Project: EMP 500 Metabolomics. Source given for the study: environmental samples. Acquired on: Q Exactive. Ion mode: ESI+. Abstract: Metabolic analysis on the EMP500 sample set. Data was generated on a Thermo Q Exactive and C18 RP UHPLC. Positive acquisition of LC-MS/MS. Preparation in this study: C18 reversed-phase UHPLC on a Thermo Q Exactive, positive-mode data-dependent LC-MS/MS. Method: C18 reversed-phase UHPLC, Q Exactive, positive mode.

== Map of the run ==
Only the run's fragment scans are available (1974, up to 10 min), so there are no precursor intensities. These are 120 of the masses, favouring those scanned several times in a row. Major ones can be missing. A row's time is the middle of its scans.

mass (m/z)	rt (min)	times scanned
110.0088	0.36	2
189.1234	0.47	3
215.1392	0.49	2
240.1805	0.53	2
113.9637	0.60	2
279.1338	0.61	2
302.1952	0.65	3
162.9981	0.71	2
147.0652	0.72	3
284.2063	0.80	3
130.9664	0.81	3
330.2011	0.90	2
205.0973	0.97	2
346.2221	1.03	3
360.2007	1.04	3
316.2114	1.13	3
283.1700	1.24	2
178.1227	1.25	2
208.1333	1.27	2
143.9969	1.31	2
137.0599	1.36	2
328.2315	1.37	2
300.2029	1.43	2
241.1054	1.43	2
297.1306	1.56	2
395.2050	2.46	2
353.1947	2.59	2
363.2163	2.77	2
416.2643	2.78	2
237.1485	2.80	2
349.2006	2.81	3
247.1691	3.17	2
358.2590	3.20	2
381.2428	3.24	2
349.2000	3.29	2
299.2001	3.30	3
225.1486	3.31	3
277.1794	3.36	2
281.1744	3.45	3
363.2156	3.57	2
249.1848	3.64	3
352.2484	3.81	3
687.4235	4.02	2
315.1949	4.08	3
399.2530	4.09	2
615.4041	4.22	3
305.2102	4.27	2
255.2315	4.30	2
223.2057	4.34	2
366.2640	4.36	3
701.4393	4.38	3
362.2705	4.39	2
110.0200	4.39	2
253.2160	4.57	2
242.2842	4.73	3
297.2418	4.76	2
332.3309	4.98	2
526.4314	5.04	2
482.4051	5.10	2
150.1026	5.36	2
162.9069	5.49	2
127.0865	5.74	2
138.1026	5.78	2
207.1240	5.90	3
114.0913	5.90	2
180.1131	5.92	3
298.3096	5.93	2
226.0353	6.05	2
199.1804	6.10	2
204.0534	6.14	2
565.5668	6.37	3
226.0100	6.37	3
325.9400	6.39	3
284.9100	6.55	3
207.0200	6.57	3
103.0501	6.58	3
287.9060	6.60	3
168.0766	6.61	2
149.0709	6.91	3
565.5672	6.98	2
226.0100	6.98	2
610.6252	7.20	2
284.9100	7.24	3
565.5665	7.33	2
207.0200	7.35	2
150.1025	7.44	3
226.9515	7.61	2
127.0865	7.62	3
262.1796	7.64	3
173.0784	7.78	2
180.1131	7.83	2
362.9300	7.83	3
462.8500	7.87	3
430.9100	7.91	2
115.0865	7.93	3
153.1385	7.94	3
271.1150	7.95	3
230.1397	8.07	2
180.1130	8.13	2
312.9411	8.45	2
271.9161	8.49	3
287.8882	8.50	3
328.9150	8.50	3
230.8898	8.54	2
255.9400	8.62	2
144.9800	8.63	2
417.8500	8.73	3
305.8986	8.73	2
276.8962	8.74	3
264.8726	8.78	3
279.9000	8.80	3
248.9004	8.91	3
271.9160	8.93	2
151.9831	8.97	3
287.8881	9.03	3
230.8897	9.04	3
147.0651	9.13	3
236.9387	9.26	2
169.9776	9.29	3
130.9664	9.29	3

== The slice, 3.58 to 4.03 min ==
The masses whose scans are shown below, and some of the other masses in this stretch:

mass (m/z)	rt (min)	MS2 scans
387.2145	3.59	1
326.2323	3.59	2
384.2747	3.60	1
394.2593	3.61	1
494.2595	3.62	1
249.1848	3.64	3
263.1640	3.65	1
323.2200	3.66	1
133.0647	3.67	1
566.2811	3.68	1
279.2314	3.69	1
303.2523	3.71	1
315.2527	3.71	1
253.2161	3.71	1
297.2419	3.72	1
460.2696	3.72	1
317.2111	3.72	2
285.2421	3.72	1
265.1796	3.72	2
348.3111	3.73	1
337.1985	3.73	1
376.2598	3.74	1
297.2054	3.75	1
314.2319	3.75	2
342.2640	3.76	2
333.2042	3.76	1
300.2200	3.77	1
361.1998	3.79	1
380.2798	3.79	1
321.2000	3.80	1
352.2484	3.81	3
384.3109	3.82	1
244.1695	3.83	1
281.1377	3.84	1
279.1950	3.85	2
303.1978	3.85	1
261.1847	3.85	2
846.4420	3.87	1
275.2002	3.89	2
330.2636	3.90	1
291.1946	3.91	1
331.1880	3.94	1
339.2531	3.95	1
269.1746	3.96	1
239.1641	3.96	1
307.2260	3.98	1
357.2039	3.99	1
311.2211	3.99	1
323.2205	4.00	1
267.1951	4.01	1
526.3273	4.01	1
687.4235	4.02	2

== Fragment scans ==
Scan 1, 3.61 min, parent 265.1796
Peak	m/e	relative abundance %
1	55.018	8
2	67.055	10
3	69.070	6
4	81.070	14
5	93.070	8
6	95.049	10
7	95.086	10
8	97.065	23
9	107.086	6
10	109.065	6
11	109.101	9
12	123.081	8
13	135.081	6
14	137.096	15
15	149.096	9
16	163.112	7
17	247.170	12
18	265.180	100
Composition C16H25O3+; not identified further. This scan alone may not settle the call.
Peak assignments: 55.018: C3H3O+ | 67.055: C5H7+ | 69.070: C5H9+ | 81.070: C6H9+ | 93.070: C7H9+ | 95.049: C6H7O+ | 95.086: C7H11+ | 97.065: C6H9O+ | 107.086: C8H11+ | 109.065: C7H9O+ | 109.101: C8H13+ | 123.081: C8H11O+ | 135.081: C9H11O+ | 137.096: C9H13O+ | 149.096: C10H13O+ | 163.112: C11H15O+ | 247.170: C16H23O2+ (loss of H2O) | 265.180: precursor

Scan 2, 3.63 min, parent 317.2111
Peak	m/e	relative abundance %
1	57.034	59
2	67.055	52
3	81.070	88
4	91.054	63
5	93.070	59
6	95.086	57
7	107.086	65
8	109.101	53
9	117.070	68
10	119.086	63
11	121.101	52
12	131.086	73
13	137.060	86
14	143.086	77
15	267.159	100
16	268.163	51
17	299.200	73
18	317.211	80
Composition C20H29O3+; not identified further.
Peak assignments: 57.034: C3H5O+ | 67.055: C5H7+ | 81.070: C6H9+ | 91.054: C7H7+ | 93.070: C7H9+ | 95.086: C7H11+ | 107.086: C8H11+ | 109.101: C8H13+ | 117.070: C9H9+ | 119.086: C9H11+ | 121.101: C9H13+ | 131.086: C10H11+ | 137.060: C8H9O2+ | 143.086: C11H11+ | 299.200: C20H27O2+ (loss of H2O) | 317.211: precursor

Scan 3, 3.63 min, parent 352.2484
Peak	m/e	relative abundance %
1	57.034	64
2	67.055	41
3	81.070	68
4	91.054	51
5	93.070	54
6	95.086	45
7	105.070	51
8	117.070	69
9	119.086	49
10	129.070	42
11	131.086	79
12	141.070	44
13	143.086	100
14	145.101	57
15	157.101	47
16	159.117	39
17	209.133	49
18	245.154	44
C20H34NO4+; most likely C20H30O4 as [M+NH4]+. No structure assigned.
Peak assignments: 57.034: C3H5O+ | 67.055: C5H7+ | 81.070: C6H9+ | 91.054: C7H7+ | 93.070: C7H9+ | 95.086: C7H11+ | 105.070: C8H9+ | 117.070: C9H9+ | 119.086: C9H11+ | 129.070: C10H9+ | 131.086: C10H11+ | 141.070: C11H9+ | 143.086: C11H11+ | 145.101: C11H13+ | 157.101: C12H13+ | 159.117: C12H15+

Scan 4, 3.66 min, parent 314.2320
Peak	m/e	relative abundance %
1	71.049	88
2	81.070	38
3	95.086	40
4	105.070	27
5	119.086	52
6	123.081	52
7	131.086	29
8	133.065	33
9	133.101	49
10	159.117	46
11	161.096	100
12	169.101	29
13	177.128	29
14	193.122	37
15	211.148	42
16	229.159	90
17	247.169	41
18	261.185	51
C17H32NO4+; most likely C17H28O4 as [M+NH4]+. No structure assigned.
Peak assignments: 71.049: C4H7O+ | 81.070: C6H9+ | 95.086: C7H11+ | 105.070: C8H9+ | 119.086: C9H11+ | 123.081: C8H11O+ | 131.086: C10H11+ | 133.065: C9H9O+ | 133.101: C10H13+ | 159.117: C12H15+ | 161.096: C11H13O+ | 169.101: C13H13+ | 211.148: C16H19+ | 229.159: C16H21O+ | 247.169: C16H23O2+ | 261.185: C17H25O2+ (loss of 2 H2O + NH3)

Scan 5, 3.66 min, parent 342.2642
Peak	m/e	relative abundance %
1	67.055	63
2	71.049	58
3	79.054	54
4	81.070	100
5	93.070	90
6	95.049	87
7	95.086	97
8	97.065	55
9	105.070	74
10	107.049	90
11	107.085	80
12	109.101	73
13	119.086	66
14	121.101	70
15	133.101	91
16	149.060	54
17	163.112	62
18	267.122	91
Ion formula probably C19H36NO4+.
Peak assignments: 67.055: C5H7+ | 71.049: C4H7O+ | 79.054: C6H7+ | 81.070: C6H9+ | 93.070: C7H9+ | 95.049: C6H7O+ | 95.086: C7H11+ | 97.065: C6H9O+ | 105.070: C8H9+ | 107.049: C7H7O+ | 107.085: C8H11+ | 109.101: C8H13+ | 119.086: C9H11+ | 121.101: C9H13+ | 133.101: C10H13+ | 149.060: C9H9O2+ | 163.112: C11H15O+

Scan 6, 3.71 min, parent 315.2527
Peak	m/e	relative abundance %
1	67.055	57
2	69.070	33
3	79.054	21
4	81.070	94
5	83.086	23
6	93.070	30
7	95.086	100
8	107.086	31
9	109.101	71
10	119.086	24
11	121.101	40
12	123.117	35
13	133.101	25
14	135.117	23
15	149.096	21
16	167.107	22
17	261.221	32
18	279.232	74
A weak lead: FA 18:1;O2, C18H34O4, [M+H]+.
Peak assignments: 67.055: C5H7+ | 69.070: C5H9+ | 79.054: C6H7+ | 81.070: C6H9+ | 83.086: C6H11+ | 93.070: C7H9+ | 95.086: C7H11+ | 107.086: C8H11+ | 109.101: C8H13+ | 119.086: C9H11+ | 121.101: C9H13+ | 123.117: C9H15+ | 133.101: C10H13+ | 135.117: C10H15+ | 149.096: C10H13O+ | 167.107: C10H15O2+ | 261.221: C18H29O+ (loss of 3 H2O) | 279.232: C18H31O2+ (loss of 2 H2O)

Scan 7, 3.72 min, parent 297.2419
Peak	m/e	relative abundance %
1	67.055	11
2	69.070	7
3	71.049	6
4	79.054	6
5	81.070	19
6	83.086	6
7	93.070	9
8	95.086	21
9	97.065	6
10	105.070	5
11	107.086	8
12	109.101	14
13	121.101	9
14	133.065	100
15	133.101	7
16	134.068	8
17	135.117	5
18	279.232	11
Comes out with scan 6, and together they fit one molecule, C18H34O4, as [M+H]+ there and [M+H-H2O]+ here. So this ion is probably C18H33O3+.
Peak assignments: 67.055: C5H7+ | 69.070: C5H9+ | 71.049: C4H7O+ | 79.054: C6H7+ | 81.070: C6H9+ | 83.086: C6H11+ | 93.070: C7H9+ | 95.086: C7H11+ | 97.065: C6H9O+ | 105.070: C8H9+ | 107.086: C8H11+ | 109.101: C8H13+ | 121.101: C9H13+ | 133.065: C9H9O+ | 133.101: C10H13+ | 135.117: C10H15+ | 279.232: C18H31O2+ (loss of H2O)

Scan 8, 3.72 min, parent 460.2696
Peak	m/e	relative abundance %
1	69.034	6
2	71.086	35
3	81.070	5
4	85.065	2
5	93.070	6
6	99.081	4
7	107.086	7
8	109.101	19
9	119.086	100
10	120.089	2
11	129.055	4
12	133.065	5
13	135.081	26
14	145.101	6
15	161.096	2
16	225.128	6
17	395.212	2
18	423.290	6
Ion formula probably C27H34N5O2+.
Peak assignments: 69.034: C4H5O+ | 71.086: C5H11+ | 81.070: C6H9+ | 93.070: C7H9+ | 99.081: C6H11O+ | 107.086: C8H11+ | 109.101: C8H13+ | 119.086: C9H11+ | 133.065: C9H9O+ | 135.081: C9H11O+ | 145.101: C11H13+ | 225.128: C16H17O+

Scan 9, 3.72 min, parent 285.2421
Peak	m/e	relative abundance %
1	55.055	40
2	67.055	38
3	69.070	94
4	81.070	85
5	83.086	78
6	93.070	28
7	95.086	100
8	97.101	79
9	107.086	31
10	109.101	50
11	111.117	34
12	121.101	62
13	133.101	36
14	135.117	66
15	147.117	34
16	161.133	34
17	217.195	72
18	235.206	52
Composition C17H33O3+; not identified further. Likely class: Fatty Acyls.
Peak assignments: 55.055: C4H7+ | 67.055: C5H7+ | 69.070: C5H9+ | 81.070: C6H9+ | 83.086: C6H11+ | 93.070: C7H9+ | 95.086: C7H11+ | 97.101: C7H13+ | 107.086: C8H11+ | 109.101: C8H13+ | 111.117: C8H15+ | 121.101: C9H13+ | 133.101: C10H13+ | 135.117: C10H15+ | 147.117: C11H15+ | 217.195: C16H25+ | 235.206: C16H27O+

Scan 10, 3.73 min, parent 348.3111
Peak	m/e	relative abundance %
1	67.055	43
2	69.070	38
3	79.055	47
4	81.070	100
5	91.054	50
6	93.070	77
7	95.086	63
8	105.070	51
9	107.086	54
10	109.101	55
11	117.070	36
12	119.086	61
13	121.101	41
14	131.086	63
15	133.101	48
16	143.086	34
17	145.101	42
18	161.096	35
Composition C19H42NO4+; not identified further. This scan alone may not settle the call.
Peak assignments: 67.055: C5H7+ | 69.070: C5H9+ | 79.055: C6H7+ | 81.070: C6H9+ | 91.054: C7H7+ | 93.070: C7H9+ | 95.086: C7H11+ | 105.070: C8H9+ | 107.086: C8H11+ | 109.101: C8H13+ | 117.070: C9H9+ | 119.086: C9H11+ | 121.101: C9H13+ | 131.086: C10H11+ | 133.101: C10H13+ | 145.101: C11H13+

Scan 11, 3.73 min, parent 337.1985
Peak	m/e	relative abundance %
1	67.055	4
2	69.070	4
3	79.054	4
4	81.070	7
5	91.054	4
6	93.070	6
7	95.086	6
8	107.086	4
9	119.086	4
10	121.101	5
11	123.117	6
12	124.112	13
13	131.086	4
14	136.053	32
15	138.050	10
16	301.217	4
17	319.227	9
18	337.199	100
Ion formula probably C19H29O5+. Another ion of the same compound would help confirm this.
Peak assignments: 67.055: C5H7+ | 69.070: C5H9+ | 79.054: C6H7+ | 81.070: C6H9+ | 91.054: C7H7+ | 93.070: C7H9+ | 95.086: C7H11+ | 107.086: C8H11+ | 119.086: C9H11+ | 121.101: C9H13+ | 123.117: C9H15+ | 131.086: C10H11+ | 136.053: C8H8O2+• | 337.199: precursor

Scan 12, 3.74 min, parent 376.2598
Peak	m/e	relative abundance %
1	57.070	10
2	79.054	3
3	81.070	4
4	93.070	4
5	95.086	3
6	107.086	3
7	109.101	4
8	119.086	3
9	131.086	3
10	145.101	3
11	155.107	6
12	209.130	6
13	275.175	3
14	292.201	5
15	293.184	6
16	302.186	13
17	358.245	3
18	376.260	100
[M+H]+ of C21H33N3O3; best candidate, uncertain: CC(C)(C)C(=O)Nc1cc(NC(=O)C(C)(C)C)cc(NC(=O)C(C)(C)C)c1. This scan alone may not settle the call.
Structure candidates for C21H33N3O3 [M+H]+, most likely first: CC(C)(C)C(=O)Nc1cc(NC(=O)C(C)(C)C)cc(NC(=O)C(C)(C)C)c1 0.54 | CC(C)(C)C(=O)Nc1cccc(NC(=O)C(C)(C)C)c1NC(=O)C(C)(C)C 0.03 | none of these 0.43
Peak assignments: 57.070: C4H9+ | 79.054: C6H7+ | 81.070: C6H9+ | 93.070: C7H9+ | 95.086: C7H11+ | 107.086: C8H11+ | 109.101: C8H13+ | 119.086: C9H11+ | 131.086: C10H11+ | 145.101: C11H13+ | 155.107: C9H15O2+ | 209.130: C11H17N2O2+ | 275.175: C16H23N2O2+ | 292.201: C16H26N3O2+ (loss of C5H8O) | 293.184: C16H25N2O3+ (loss of C5H9N) | 302.186: C17H24N3O2+ (loss of C4H10O) | 376.260: precursor

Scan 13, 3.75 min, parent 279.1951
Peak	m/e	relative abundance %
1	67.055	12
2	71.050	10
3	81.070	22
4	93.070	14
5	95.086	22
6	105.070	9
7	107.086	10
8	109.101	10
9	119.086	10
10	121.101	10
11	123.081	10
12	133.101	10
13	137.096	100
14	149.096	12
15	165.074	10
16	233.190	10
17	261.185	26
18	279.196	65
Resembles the [M+H-H2O]+ spectrum of FA 18:3;O (m/z 277.2162); the precursor differs by +O -CH2. That gives C17H27O3+. The formula is firmer than the structure.
Peak assignments: 67.055: C5H7+ | 71.050: C4H7O+ | 81.070: C6H9+ | 93.070: C7H9+ | 95.086: C7H11+ | 105.070: C8H9+ | 107.086: C8H11+ | 109.101: C8H13+ | 119.086: C9H11+ | 121.101: C9H13+ | 123.081: C8H11O+ | 133.101: C10H13+ | 137.096: C9H13O+ | 149.096: C10H13O+ | 279.196: precursor

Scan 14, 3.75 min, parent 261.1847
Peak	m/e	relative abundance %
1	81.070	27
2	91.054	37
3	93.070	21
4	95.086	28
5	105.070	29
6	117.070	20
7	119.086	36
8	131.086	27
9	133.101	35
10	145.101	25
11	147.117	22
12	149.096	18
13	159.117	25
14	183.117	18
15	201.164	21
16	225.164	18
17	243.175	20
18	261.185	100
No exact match. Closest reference: FA 20:4;O ([M+H-H2O]+ 303.2319), shifted by -42.0470 (-C3H6). That gives C17H25O2+. The formula is firmer than the structure.
Peak assignments: 81.070: C6H9+ | 91.054: C7H7+ | 93.070: C7H9+ | 95.086: C7H11+ | 105.070: C8H9+ | 117.070: C9H9+ | 119.086: C9H11+ | 131.086: C10H11+ | 133.101: C10H13+ | 145.101: C11H13+ | 147.117: C11H15+ | 149.096: C10H13O+ | 159.117: C12H15+ | 183.117: C14H15+ | 201.164: C15H21+ (loss of C2H4O2) | 225.164: C17H21+ (loss of 2 H2O) | 243.175: C17H23O+ (loss of H2O) | 261.185: precursor

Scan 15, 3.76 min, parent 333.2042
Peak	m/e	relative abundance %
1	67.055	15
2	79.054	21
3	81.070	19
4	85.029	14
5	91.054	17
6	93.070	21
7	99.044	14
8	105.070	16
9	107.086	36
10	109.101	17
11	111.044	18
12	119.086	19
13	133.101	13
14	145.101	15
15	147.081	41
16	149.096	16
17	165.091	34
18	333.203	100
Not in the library, but it fragments like 7-ethenyl-1,4a,7-trimethyl-6-oxo-2,3,4,8,8a,9,10,10a-octahydrophenanthrene-1-carboxylic acid (C=CC1(C)CC2CCC3C(C)(C(=O)O)CCCC3(C)C2=CC1=O) offset by +15.9949 = +O. Ion C20H29O4+, neutral C20H28O4. The formula is firmer than the structure.
Peak assignments: 67.055: C5H7+ | 79.054: C6H7+ | 81.070: C6H9+ | 85.029: C4H5O2+ | 91.054: C7H7+ | 93.070: C7H9+ | 105.070: C8H9+ | 107.086: C8H11+ | 109.101: C8H13+ | 111.044: C6H7O2+ | 119.086: C9H11+ | 133.101: C10H13+ | 145.101: C11H13+ | 147.081: C10H11O+ | 149.096: C10H13O+ | 165.091: C10H13O2+ | 333.203: precursor

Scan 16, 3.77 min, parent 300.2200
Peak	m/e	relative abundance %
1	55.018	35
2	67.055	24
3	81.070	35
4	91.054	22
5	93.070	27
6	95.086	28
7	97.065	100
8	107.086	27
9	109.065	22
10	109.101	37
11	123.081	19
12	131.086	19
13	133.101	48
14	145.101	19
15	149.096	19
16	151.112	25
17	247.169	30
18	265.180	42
Low-mass fragments fit 109.101 C8H13+, 107.086 C8H11+, 95.086 C7H11+, 93.070 C7H9+, 91.054 C7H7+, 81.070 C6H9+, 67.055 C5H7+, 55.018 C3H3O+. Possible markers: 91.054 (benzyl or tropylium).

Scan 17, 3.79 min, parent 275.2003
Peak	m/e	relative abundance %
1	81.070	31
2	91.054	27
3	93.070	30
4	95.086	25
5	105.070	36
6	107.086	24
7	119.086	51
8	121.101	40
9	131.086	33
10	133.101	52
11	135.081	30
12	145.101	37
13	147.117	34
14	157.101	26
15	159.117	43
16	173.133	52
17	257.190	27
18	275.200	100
Composition C18H27O2+; not identified further. Likely class: Prenol lipids.
Peak assignments: 81.070: C6H9+ | 91.054: C7H7+ | 93.070: C7H9+ | 95.086: C7H11+ | 105.070: C8H9+ | 107.086: C8H11+ | 119.086: C9H11+ | 121.101: C9H13+ | 131.086: C10H11+ | 133.101: C10H13+ | 135.081: C9H11O+ | 145.101: C11H13+ | 147.117: C11H15+ | 157.101: C12H13+ | 159.117: C12H15+ | 173.133: C13H17+ | 257.190: C18H25O+ (loss of H2O) | 275.200: precursor

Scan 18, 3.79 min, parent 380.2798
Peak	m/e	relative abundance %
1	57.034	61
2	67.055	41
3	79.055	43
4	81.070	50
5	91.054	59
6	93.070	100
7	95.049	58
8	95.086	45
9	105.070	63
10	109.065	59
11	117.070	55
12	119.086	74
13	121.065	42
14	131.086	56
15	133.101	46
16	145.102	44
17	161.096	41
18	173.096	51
C22H38NO4+; most likely C22H34O4 as [M+NH4]+. No structure assigned.
Peak assignments: 57.034: C3H5O+ | 67.055: C5H7+ | 79.055: C6H7+ | 81.070: C6H9+ | 91.054: C7H7+ | 93.070: C7H9+ | 95.049: C6H7O+ | 95.086: C7H11+ | 105.070: C8H9+ | 109.065: C7H9O+ | 117.070: C9H9+ | 119.086: C9H11+ | 121.065: C8H9O+ | 131.086: C10H11+ | 133.101: C10H13+ | 145.102: C11H13+ | 161.096: C11H13O+ | 173.096: C12H13O+

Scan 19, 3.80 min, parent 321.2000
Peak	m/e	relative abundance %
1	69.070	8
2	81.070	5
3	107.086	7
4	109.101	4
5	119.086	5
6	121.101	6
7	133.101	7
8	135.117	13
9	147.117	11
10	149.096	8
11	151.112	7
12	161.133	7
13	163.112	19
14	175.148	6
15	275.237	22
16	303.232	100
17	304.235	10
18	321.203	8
Low-mass fragments fit 161.133 C12H17+, 147.117 C11H15+, 135.117 C10H15+, 133.101 C10H13+, 121.101 C9H13+, 107.086 C8H11+, 69.070 C5H9+.

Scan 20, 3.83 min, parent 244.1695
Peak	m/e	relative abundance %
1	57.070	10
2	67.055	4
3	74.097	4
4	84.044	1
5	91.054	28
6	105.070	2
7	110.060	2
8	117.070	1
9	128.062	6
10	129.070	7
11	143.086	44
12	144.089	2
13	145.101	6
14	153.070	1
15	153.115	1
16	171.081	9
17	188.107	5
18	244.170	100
[M+H]+ of C16H21NO; best candidate, uncertain: Isobutylphendienamide, CC(C)CNC(=O)C=CC=CCc1ccccc1.
Structure candidates for C16H21NO [M+H]+, most likely first: Isobutylphendienamide, CC(C)CNC(=O)C=CC=CCc1ccccc1 0.63 | none of these 0.37
Peak assignments: 57.070: C4H9+ | 67.055: C5H7+ | 74.097: C4H12N+ | 91.054: C7H7+ | 105.070: C8H9+ | 110.060: C6H8NO+ | 128.062: C10H8+• | 129.070: C10H9+ | 143.086: C11H11+ | 145.101: C11H13+ (loss of C5H9NO) | 171.081: C12H11O+ (loss of C4H11N) | 188.107: C12H14NO+ (loss of C4H8) | 244.170: precursor

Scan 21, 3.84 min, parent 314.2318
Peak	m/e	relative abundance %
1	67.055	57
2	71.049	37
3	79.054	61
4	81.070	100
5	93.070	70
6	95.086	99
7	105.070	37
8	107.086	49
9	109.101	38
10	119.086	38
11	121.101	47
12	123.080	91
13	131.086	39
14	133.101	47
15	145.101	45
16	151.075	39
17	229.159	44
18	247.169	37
Ion formula probably C17H32NO4+. This scan alone may not settle the call.
Peak assignments: 67.055: C5H7+ | 71.049: C4H7O+ | 79.054: C6H7+ | 81.070: C6H9+ | 93.070: C7H9+ | 95.086: C7H11+ | 105.070: C8H9+ | 107.086: C8H11+ | 109.101: C8H13+ | 119.086: C9H11+ | 121.101: C9H13+ | 123.080: C8H11O+ | 131.086: C10H11+ | 133.101: C10H13+ | 145.101: C11H13+ | 151.075: C9H11O2+ | 229.159: C16H21O+ | 247.169: C16H23O2+

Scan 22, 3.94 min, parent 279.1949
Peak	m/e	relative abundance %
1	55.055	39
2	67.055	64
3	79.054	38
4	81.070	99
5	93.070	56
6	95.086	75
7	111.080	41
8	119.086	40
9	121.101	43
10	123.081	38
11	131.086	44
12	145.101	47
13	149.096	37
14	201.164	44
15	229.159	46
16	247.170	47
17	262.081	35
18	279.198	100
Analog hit: FA 18:3;O2 | [M+H-H2O]+ | delta -14.0157 | -CH2. Ion formula C17H27O3+. The formula is firmer than the structure.
Peak assignments: 55.055: C4H7+ | 67.055: C5H7+ | 79.054: C6H7+ | 81.070: C6H9+ | 93.070: C7H9+ | 95.086: C7H11+ | 111.080: C7H11O+ | 119.086: C9H11+ | 121.101: C9H13+ | 123.081: C8H11O+ | 131.086: C10H11+ | 145.101: C11H13+ | 149.096: C10H13O+ | 279.198: precursor

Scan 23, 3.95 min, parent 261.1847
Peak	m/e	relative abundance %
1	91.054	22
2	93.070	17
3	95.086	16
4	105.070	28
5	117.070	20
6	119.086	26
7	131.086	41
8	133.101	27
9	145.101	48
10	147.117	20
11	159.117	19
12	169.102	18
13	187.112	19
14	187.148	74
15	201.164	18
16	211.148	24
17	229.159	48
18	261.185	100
Composition C17H25O2+; not identified further.
Peak assignments: 91.054: C7H7+ | 93.070: C7H9+ | 95.086: C7H11+ | 105.070: C8H9+ | 117.070: C9H9+ | 119.086: C9H11+ | 131.086: C10H11+ | 133.101: C10H13+ | 145.101: C11H13+ | 147.117: C11H15+ | 159.117: C12H15+ | 187.112: C13H15O+ (loss of C4H10O) | 187.148: C14H19+ (loss of C3H6O2) | 201.164: C15H21+ (loss of C2H4O2) | 211.148: C16H19+ | 229.159: C16H21O+ (loss of CH4O) | 261.185: precursor

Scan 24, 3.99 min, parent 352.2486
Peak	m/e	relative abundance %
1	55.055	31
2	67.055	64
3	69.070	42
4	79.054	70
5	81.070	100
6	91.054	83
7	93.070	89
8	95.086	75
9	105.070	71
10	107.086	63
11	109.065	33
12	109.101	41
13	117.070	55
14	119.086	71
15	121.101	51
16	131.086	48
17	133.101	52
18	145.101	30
C20H34NO4+; most likely C20H30O4 as [M+NH4]+. No structure assigned.
Peak assignments: 55.055: C4H7+ | 67.055: C5H7+ | 69.070: C5H9+ | 79.054: C6H7+ | 81.070: C6H9+ | 91.054: C7H7+ | 93.070: C7H9+ | 95.086: C7H11+ | 105.070: C8H9+ | 107.086: C8H11+ | 109.065: C7H9O+ | 109.101: C8H13+ | 117.070: C9H9+ | 119.086: C9H11+ | 121.101: C9H13+ | 131.086: C10H11+ | 133.101: C10H13+ | 145.101: C11H13+

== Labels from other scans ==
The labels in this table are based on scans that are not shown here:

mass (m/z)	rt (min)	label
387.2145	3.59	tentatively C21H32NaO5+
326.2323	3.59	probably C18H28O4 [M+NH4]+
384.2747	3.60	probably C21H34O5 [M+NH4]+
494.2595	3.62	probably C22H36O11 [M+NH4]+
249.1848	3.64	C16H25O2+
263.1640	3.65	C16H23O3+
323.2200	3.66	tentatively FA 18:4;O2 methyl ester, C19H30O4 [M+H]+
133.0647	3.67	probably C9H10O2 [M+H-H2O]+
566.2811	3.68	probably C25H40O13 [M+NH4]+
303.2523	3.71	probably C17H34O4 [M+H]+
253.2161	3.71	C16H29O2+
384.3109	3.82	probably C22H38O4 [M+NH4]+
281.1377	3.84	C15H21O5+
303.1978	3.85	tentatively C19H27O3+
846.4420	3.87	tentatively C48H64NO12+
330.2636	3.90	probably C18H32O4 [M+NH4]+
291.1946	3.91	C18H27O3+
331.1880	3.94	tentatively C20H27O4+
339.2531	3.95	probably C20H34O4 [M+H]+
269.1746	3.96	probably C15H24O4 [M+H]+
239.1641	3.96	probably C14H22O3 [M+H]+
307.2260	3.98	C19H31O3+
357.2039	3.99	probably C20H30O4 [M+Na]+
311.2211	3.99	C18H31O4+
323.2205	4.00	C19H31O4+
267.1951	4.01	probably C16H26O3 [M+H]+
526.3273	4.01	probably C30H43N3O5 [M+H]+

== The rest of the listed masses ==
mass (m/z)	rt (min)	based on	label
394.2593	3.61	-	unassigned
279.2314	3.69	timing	probably [M+H-2H2O]+ of the molecule that gives 315.2527 (tentatively FA 18:1;O2)
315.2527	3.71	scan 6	tentatively FA 18:1;O2, C18H34O4 [M+H]+
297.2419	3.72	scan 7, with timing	probably [M+H-H2O]+ of the molecule that gives 315.2527 (tentatively FA 18:1;O2)
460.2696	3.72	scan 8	tentatively C27H34N5O2+
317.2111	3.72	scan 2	C20H29O3+
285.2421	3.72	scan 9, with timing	probably [M+H-H2O]+ of the molecule that gives 303.2523 (C17H34O4)
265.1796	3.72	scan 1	probably C16H25O3+
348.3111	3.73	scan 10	probably C19H42NO4+
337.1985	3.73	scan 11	tentatively C19H29O5+
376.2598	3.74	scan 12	tentatively CC(C)(C)C(=O)Nc1cc(NC(=O)C(C)(C)C)cc(NC(=O)C(C)(C)C)c1, C21H33N3O3 [M+H]+, usually a lab contaminant
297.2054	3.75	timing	probably [M+H]+ of the molecule that gives 314.2319 (C17H28O4)
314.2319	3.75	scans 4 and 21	probably C17H28O4 [M+NH4]+
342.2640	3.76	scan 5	tentatively C19H36NO4+
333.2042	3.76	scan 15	C20H29O4+
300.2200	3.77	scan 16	unassigned
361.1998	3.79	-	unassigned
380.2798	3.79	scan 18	probably C22H34O4 [M+NH4]+
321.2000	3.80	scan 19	unassigned
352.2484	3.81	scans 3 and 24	probably C20H30O4 [M+NH4]+
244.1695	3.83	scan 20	tentatively Isobutylphendienamide, C16H21NO [M+H]+
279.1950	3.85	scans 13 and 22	C17H27O3+
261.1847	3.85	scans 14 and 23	C17H25O2+
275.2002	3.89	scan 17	C18H27O2+
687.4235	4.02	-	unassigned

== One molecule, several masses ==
- At 3.71 min, 2 masses probably come from one molecule, C17H34O4: 303.2523 [M+H]+ and 285.2421 [M+H-H2O]+.
- At 3.71 min, 3 masses probably come from one molecule, tentatively FA 18:1;O2 (C18H34O4): 315.2527 [M+H]+, 297.2419 [M+H-H2O]+ and 279.2314 [M+H-2H2O]+.
- At 3.75 min, 2 masses probably come from one molecule, C17H28O4: 314.2319 [M+NH4]+ and 297.2054 [M+H]+.